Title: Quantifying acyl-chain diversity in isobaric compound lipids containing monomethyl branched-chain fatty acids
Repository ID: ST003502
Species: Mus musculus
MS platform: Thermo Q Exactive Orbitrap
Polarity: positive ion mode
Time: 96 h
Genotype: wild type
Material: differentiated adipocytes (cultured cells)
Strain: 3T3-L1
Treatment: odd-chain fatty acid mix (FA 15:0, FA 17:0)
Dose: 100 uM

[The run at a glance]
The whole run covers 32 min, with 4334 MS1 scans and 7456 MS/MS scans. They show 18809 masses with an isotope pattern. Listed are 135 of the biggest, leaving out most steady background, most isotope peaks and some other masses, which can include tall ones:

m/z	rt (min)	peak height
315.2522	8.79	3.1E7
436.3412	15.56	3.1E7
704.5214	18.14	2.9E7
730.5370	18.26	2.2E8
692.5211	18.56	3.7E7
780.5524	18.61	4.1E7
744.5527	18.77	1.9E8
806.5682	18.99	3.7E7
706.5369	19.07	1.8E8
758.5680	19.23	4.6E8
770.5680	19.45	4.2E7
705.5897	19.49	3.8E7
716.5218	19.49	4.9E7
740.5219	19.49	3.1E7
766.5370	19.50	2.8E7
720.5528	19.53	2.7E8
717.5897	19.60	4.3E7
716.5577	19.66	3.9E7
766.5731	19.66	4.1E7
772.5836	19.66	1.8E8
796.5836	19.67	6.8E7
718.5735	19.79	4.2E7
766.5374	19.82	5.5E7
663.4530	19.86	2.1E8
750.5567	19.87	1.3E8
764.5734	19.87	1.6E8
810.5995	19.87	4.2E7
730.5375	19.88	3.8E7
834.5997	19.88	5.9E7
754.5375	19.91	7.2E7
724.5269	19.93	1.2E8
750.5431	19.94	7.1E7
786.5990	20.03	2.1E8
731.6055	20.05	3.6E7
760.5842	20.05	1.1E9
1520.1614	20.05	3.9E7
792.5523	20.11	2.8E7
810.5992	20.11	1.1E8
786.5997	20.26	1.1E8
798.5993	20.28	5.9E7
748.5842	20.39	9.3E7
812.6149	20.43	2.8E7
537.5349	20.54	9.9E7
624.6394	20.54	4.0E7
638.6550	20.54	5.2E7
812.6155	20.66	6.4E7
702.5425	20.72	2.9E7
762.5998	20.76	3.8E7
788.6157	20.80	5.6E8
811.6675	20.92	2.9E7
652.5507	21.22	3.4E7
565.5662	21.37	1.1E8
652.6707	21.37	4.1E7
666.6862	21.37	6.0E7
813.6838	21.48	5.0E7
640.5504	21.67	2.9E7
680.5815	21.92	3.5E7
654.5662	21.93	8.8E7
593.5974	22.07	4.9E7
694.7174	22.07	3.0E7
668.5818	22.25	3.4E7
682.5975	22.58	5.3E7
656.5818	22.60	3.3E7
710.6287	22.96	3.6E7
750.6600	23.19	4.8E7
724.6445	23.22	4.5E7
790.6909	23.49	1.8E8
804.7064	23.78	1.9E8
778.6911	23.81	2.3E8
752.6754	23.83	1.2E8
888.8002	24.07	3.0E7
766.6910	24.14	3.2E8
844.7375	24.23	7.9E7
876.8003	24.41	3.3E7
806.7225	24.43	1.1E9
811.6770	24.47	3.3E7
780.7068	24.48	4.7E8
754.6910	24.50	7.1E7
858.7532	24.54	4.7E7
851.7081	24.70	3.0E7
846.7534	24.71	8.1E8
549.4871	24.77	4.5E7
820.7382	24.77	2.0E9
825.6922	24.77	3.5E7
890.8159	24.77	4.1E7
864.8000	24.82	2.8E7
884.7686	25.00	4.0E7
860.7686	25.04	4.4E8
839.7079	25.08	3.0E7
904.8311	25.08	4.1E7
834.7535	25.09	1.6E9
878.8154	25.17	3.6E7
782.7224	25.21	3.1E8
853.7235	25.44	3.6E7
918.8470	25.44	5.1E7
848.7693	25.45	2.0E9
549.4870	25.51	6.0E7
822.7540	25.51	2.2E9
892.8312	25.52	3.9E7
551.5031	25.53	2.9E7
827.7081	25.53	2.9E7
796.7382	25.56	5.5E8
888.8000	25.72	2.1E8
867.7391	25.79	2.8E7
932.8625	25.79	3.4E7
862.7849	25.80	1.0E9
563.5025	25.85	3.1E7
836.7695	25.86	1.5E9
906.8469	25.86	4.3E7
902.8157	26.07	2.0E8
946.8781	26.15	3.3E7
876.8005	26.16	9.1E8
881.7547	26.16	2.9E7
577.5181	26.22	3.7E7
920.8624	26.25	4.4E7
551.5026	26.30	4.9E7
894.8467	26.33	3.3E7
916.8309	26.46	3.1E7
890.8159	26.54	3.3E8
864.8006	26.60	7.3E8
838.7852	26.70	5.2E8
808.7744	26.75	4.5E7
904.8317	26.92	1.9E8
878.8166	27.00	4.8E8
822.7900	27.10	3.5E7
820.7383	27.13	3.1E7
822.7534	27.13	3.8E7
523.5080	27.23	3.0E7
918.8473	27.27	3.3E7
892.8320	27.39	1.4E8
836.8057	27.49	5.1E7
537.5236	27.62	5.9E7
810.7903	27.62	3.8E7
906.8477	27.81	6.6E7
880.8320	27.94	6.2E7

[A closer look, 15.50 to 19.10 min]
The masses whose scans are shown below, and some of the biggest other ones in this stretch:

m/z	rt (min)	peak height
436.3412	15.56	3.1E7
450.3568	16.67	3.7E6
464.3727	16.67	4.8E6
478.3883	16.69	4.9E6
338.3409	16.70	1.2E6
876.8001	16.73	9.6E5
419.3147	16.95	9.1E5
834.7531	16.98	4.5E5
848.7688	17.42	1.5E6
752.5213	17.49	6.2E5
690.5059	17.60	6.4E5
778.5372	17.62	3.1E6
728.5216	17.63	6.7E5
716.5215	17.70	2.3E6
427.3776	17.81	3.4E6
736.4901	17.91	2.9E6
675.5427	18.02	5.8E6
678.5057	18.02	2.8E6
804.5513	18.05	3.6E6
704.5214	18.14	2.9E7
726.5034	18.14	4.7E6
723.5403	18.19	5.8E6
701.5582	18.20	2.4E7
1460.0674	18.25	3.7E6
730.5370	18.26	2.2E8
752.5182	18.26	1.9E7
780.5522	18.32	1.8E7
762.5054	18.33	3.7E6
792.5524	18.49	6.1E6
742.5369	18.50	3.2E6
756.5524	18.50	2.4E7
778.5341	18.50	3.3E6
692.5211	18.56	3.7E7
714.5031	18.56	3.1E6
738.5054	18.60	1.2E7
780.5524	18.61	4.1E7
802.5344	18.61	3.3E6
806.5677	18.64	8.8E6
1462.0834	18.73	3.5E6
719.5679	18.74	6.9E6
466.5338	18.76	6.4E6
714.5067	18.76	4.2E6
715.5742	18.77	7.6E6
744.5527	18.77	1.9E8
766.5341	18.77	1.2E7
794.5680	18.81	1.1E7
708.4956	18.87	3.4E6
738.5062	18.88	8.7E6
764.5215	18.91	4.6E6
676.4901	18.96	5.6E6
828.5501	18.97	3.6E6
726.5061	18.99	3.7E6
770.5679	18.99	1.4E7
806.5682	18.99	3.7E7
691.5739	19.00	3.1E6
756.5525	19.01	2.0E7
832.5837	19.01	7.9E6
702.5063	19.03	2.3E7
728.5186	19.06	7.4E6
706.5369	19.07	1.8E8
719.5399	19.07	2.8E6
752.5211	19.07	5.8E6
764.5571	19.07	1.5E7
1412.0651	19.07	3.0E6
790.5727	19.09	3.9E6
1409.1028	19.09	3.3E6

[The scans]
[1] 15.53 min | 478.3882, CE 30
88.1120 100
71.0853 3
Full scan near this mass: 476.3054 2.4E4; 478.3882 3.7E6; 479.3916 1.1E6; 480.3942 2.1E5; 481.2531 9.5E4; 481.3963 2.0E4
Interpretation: Ion formula C29H52NO4+; adduct and structure open. Likely class: Steroids and steroid derivatives.
Assigned peaks: 88.1120 C5H14N+

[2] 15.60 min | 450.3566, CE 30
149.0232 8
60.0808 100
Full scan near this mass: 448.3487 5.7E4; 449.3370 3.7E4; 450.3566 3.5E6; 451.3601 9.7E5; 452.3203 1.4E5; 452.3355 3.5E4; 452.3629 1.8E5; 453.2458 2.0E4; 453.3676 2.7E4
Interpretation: Ion formula C27H48NO4+; adduct and structure open.
Assigned peaks: 60.0808 C3H10N+; 149.0232 C8H5O3+

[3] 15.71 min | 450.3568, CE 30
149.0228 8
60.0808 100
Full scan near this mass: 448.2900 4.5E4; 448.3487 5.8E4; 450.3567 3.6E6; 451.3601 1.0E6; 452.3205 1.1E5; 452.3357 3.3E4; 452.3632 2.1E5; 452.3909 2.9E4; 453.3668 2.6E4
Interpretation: Ion formula C27H48NO4+; adduct and structure open.
Assigned peaks: 60.0808 C3H10N+; 149.0228 C8H5O3+

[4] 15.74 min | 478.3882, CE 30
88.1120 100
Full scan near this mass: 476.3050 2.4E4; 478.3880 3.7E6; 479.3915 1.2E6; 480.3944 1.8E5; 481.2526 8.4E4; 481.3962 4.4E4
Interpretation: Ion formula C29H52NO4+; adduct and structure open. Likely class: Steroids and steroid derivatives.
Assigned peaks: 88.1120 C5H14N+

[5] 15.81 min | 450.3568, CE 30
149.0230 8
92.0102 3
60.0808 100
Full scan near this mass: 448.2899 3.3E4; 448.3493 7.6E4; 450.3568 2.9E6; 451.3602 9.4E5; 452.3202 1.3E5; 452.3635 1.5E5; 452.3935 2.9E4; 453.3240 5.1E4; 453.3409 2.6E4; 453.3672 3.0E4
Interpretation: Ion formula C27H48NO4+; adduct and structure open.
Assigned peaks: 60.0808 C3H10N+; 149.0230 C8H5O3+

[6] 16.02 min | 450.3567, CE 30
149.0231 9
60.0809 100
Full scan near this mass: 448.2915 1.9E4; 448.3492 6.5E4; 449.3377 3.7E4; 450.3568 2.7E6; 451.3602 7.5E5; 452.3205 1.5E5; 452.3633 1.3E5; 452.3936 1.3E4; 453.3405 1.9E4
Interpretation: Ion formula C27H48NO4+; adduct and structure open.
Assigned peaks: 60.0809 C3H10N+; 149.0231 C8H5O3+

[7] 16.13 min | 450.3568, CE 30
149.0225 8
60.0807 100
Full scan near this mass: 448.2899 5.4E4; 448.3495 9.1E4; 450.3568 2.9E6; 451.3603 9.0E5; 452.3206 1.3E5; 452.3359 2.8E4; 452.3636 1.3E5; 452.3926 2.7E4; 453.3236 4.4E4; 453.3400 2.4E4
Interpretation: Ion formula C27H48NO4+; adduct and structure open.
Assigned peaks: 60.0807 C3H10N+; 149.0225 C8H5O3+

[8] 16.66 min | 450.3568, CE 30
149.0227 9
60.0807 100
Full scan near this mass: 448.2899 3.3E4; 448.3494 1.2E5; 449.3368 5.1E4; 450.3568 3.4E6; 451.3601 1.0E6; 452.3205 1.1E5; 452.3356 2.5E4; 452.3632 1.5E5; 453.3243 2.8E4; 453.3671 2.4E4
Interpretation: Ion formula C27H48NO4+; adduct and structure open.
Assigned peaks: 60.0807 C3H10N+; 149.0227 C8H5O3+

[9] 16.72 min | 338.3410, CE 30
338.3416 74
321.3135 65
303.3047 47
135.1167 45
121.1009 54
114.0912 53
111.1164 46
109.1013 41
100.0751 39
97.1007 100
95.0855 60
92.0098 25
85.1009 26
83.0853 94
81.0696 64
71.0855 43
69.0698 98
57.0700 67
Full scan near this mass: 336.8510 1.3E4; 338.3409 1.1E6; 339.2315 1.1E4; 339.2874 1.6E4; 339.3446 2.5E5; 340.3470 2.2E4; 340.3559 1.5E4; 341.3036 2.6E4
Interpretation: Lipid FA 22:1 amide (C22H43NO, [M+H]+), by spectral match. The chain is known only by its carbons and double bonds.
Assigned peaks: 57.0700 C4H9+; 69.0698 C5H9+; 71.0855 C5H11+; 81.0696 C6H9+; 83.0853 C6H11+; 85.1009 C6H13+; 95.0855 C7H11+; 97.1007 C7H13+; 100.0751 C5H10NO+; 109.1013 C8H13+; 111.1164 C8H15+; 114.0912 C6H12NO+; 121.1009 C9H13+; 135.1167 C10H15+; 303.3047 C22H39+ loss of H2O + NH3; 321.3135 C22H41O+ loss of NH3; 338.3416 C22H44NO+ precursor

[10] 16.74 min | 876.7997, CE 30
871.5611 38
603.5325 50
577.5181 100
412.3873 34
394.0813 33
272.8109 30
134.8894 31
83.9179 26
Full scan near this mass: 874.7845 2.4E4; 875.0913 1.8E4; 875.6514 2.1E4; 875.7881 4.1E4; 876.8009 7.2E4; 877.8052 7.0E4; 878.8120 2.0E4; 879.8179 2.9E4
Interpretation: Level 3: TG 52:2 | C55H102O6 | [M+NH4]+.
Assigned peaks: 577.5181 C37H69O4+; 603.5325 C39H71O4+

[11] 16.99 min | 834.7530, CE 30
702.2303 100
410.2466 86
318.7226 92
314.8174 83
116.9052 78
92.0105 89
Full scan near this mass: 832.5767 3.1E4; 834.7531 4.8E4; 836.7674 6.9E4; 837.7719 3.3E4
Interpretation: Best ion formula, uncertain: C52H100NO6+. Much of the strong signal is not assigned to this ion.

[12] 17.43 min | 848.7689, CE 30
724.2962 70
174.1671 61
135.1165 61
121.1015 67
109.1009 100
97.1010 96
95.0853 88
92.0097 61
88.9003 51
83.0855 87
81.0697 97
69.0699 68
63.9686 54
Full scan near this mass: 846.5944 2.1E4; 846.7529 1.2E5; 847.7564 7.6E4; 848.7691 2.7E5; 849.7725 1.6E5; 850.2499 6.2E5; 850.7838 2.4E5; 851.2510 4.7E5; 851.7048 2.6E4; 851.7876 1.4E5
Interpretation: Likely formula C53H98O6 ([M+NH4]+, ion C53H102NO6+). Likely class: Glycerolipids.
Assigned peaks: 69.0699 C5H9+; 81.0697 C6H9+; 83.0855 C6H11+; 95.0853 C7H11+; 97.1010 C7H13+; 109.1009 C8H13+; 121.1015 C9H13+; 135.1165 C10H15+

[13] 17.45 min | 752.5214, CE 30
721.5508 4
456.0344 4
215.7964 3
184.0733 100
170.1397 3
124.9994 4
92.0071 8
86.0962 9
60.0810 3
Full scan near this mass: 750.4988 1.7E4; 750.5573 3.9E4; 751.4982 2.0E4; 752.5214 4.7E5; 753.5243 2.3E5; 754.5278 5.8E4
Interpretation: Level 3: PC 34:5 | C42H74NO8P | [M+H]+.
Assigned peaks: 86.0962 C5H12N+; 124.9994 C2H6O4P+; 184.0733 C5H15NO4P+

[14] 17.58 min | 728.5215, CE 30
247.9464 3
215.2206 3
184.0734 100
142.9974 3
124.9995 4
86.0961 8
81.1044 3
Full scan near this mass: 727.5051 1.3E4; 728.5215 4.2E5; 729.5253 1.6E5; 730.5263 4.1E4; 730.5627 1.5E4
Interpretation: PC 32:3, C40H74NO8P, [M+H]+; phosphatidylcholine by its class-specific fragments.
Assigned peaks: 86.0961 C5H12N+; 184.0734 C5H15NO4P+

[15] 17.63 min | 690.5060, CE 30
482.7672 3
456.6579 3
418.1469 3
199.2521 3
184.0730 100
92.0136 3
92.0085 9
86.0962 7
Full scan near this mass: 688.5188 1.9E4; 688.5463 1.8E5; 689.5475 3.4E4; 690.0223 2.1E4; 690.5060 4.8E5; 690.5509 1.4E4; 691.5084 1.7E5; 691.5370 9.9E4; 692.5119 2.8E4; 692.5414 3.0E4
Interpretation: Lipid: PC 29:1 (C37H72NO8P, [M+H]+).
Assigned peaks: 86.0962 C5H12N+; 184.0730 C5H15NO4P+

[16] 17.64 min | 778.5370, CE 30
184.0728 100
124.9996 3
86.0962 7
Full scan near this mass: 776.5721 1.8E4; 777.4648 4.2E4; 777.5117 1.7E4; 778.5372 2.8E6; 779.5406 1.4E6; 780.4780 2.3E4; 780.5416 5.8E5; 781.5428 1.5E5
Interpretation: Lipid: PC 36:6 (C44H76NO8P, [M+H]+). Only the total of carbons and double bonds is known.
Assigned peaks: 86.0962 C5H12N+; 184.0728 C5H15NO4P+

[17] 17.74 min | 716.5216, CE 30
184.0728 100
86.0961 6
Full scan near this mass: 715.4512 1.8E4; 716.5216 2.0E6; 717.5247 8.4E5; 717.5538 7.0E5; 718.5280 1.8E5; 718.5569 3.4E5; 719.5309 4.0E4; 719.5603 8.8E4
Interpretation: Best ion formula, uncertain: C39H75NO8P+.
Assigned peaks: 86.0961 C5H12N+; 184.0728 C5H15NO4P+

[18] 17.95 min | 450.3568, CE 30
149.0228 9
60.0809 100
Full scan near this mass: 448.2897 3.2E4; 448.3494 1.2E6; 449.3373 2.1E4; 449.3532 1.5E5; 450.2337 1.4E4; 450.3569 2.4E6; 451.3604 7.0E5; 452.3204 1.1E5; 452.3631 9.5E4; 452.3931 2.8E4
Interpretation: Ion formula C27H48NO4+; adduct and structure open. A better scan would help confirm this.
Assigned peaks: 60.0809 C3H10N+; 149.0228 C8H5O3+

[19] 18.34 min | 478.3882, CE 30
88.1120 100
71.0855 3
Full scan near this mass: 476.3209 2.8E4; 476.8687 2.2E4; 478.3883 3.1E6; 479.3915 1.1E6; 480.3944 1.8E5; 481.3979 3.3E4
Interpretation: Best ion formula, uncertain: C29H52NO4+.
Assigned peaks: 88.1120 C5H14N+

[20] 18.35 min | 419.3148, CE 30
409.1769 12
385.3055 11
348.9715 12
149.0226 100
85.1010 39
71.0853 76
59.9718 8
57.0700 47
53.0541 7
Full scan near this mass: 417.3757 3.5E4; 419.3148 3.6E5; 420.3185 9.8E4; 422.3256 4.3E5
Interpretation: Likely formula C26H42O4 ([M+H]+, ion C26H43O4+). Likely class: Benzene and substituted derivatives.
Assigned peaks: 57.0700 C4H9+; 71.0853 C5H11+; 85.1010 C6H13+; 149.0226 C8H5O3+

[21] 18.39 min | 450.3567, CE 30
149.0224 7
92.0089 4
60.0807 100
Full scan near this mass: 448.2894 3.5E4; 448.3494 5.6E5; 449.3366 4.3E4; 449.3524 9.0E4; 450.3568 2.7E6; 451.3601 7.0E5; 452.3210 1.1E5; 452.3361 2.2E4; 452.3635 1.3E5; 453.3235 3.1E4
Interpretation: Ion formula C27H48NO4+; adduct and structure open. A better scan would help confirm this.
Assigned peaks: 60.0807 C3H10N+; 149.0224 C8H5O3+

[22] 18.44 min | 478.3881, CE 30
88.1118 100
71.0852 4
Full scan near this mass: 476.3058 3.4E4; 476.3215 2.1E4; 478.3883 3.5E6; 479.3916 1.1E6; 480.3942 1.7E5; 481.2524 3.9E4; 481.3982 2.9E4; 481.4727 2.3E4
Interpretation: Best ion formula, uncertain: C29H52NO4+.
Assigned peaks: 88.1118 C5H14N+

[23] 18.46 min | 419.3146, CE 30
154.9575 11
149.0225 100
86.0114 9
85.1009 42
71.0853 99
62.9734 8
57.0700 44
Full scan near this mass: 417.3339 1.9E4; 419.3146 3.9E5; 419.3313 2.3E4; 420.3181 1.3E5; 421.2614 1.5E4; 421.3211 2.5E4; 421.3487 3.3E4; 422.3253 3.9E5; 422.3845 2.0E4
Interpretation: Likely formula C26H42O4 ([M+H]+, ion C26H43O4+). Likely class: Benzene and substituted derivatives.
Assigned peaks: 57.0700 C4H9+; 71.0853 C5H11+; 85.1009 C6H13+; 149.0225 C8H5O3+

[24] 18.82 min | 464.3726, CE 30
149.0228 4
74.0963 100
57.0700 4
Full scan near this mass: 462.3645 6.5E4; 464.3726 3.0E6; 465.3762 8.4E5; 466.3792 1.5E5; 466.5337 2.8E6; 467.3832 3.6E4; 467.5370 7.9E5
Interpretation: Best ion formula, uncertain: C28H50NO4+.
Assigned peaks: 74.0963 C4H12N+; 149.0228 C8H5O3+

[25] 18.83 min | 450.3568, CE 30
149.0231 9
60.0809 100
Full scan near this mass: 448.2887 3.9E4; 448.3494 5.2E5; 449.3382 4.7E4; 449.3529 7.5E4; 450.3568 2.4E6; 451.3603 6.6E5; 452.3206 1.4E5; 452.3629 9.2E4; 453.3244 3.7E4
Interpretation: Ion formula C27H48NO4+; adduct and structure open.
Assigned peaks: 60.0809 C3H10N+; 149.0231 C8H5O3+

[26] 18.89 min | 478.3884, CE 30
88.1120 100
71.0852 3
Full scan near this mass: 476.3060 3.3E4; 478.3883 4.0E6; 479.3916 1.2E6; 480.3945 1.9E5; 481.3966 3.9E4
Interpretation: Ion formula C29H52NO4+; adduct and structure open. Likely class: Steroids and steroid derivatives.
Assigned peaks: 88.1120 C5H14N+

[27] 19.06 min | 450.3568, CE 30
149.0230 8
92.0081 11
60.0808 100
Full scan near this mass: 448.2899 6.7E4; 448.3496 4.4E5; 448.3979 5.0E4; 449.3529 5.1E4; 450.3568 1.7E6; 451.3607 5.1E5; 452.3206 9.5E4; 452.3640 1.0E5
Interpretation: Ion formula C27H48NO4+; adduct and structure open.
Assigned peaks: 60.0808 C3H10N+; 149.0230 C8H5O3+

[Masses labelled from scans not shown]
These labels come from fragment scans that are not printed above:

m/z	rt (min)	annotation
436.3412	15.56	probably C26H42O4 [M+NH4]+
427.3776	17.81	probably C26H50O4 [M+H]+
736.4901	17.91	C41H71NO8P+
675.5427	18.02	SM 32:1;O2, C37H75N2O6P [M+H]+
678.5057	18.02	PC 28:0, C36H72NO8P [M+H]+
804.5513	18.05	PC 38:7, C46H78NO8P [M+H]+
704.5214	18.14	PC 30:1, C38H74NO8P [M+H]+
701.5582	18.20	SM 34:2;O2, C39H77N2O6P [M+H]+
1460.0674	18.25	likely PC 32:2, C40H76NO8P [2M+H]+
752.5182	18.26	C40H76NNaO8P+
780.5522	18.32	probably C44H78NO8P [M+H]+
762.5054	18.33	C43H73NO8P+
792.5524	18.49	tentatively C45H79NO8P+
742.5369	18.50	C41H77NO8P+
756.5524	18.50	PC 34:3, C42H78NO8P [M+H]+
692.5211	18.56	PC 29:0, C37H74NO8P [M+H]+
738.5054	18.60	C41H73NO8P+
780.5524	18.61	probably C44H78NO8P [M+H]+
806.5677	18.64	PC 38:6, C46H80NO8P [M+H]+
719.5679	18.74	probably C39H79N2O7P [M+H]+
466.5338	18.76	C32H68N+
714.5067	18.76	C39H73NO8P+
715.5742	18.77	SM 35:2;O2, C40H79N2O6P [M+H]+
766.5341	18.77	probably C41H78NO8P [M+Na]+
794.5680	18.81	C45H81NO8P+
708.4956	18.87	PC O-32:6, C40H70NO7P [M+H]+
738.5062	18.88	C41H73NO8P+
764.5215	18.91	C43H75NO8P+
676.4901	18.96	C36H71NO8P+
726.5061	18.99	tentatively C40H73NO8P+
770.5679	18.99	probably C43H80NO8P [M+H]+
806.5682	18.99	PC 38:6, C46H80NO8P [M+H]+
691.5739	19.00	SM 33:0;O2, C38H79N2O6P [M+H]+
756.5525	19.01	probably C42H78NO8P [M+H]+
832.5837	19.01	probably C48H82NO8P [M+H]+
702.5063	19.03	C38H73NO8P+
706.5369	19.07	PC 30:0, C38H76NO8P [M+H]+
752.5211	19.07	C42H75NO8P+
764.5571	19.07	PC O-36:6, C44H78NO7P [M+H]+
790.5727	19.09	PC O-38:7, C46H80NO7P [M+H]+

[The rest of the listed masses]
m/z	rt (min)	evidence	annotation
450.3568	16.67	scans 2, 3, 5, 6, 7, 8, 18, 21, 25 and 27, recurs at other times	C27H48NO4+ (perhaps background, or a peak's tail)
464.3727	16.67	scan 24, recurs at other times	tentatively C28H50NO4+ (perhaps background, or a peak's tail)
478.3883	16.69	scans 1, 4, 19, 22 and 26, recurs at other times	C29H52NO4+ (perhaps background, or a peak's tail)
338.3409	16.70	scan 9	putatively FA 22:1 amide, C22H43NO [M+H]+, usually a lab contaminant
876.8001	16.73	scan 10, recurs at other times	TG 52:2, C55H102O6 [M+NH4]+ (perhaps background, or a peak's tail)
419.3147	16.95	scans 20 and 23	probably C26H42O4 [M+H]+
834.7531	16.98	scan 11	tentatively C52H100NO6+ (the spectrum may be mixed)
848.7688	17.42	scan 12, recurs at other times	probably C53H98O6 [M+NH4]+ (perhaps background, or a peak's tail)
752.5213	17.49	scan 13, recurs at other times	PC 34:5, C42H74NO8P [M+H]+ (perhaps background, or a peak's tail)
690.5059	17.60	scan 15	PC 29:1, C37H72NO8P [M+H]+
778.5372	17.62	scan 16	PC 36:6, C44H76NO8P [M+H]+
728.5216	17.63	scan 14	PC 32:3, C40H74NO8P [M+H]+
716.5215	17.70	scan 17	tentatively C39H75NO8P+
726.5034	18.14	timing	probably [M+Na]+ of the molecule that gives 704.5214 (PC 30:1)
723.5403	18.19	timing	probably [M+Na]+ of the molecule that gives 701.5582 (SM 34:2;O2)
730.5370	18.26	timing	probably [M+H]+ of the molecule that gives 1460.0674 (likely PC 32:2)
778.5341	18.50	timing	probably [M+Na]+ of the molecule that gives 756.5524 (PC 34:3)
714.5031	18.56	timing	probably [M+Na]+ of the molecule that gives 692.5211 (PC 29:0)
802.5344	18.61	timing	probably [M+Na]+ of the molecule that gives 780.5524 (C44H78NO8P)
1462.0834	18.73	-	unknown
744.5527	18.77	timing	probably [M+H]+ of the molecule that gives 766.5341 (C41H78NO8P)
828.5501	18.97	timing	probably [M+Na]+ of the molecule that gives 806.5682 (PC 38:6)
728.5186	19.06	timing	probably [M+Na]+ of the molecule that gives 706.5369 (PC 30:0)
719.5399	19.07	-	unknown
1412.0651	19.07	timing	probably [2M+H]+ of the molecule that gives 706.5369 (PC 30:0)
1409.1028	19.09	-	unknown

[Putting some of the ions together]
- At 18.14 min, 2 masses probably come from one molecule, PC 30:1 (C38H74NO8P): 704.5214 [M+H]+ and 726.5034 [M+Na]+.
- At 18.20 min, 2 masses probably come from one molecule, SM 34:2;O2 (C39H77N2O6P): 701.5582 [M+H]+ and 723.5403 [M+Na]+.
- At 18.25 min, 2 masses probably come from one molecule, likely PC 32:2 (C40H76NO8P): 1460.0674 [2M+H]+ and 730.5370 [M+H]+.
- At 18.50 min, 2 masses probably come from one molecule, PC 34:3 (C42H78NO8P): 756.5524 [M+H]+ and 778.5341 [M+Na]+.
- At 18.56 min, 2 masses probably come from one molecule, PC 29:0 (C37H74NO8P): 692.5211 [M+H]+ and 714.5031 [M+Na]+.
- At 18.61 min, 2 masses probably come from one molecule, C44H78NO8P: 780.5524 [M+H]+ and 802.5344 [M+Na]+.
- At 18.77 min, 2 masses probably come from one molecule, C41H78NO8P: 766.5341 [M+Na]+ and 744.5527 [M+H]+.
- At 18.99 min, 2 masses probably come from one molecule, PC 38:6 (C46H80NO8P): 806.5682 [M+H]+ and 828.5501 [M+Na]+.
- At 19.07 min, 3 masses probably come from one molecule, PC 30:0 (C38H76NO8P): 706.5369 [M+H]+, 728.5186 [M+Na]+ and 1412.0651 [2M+H]+.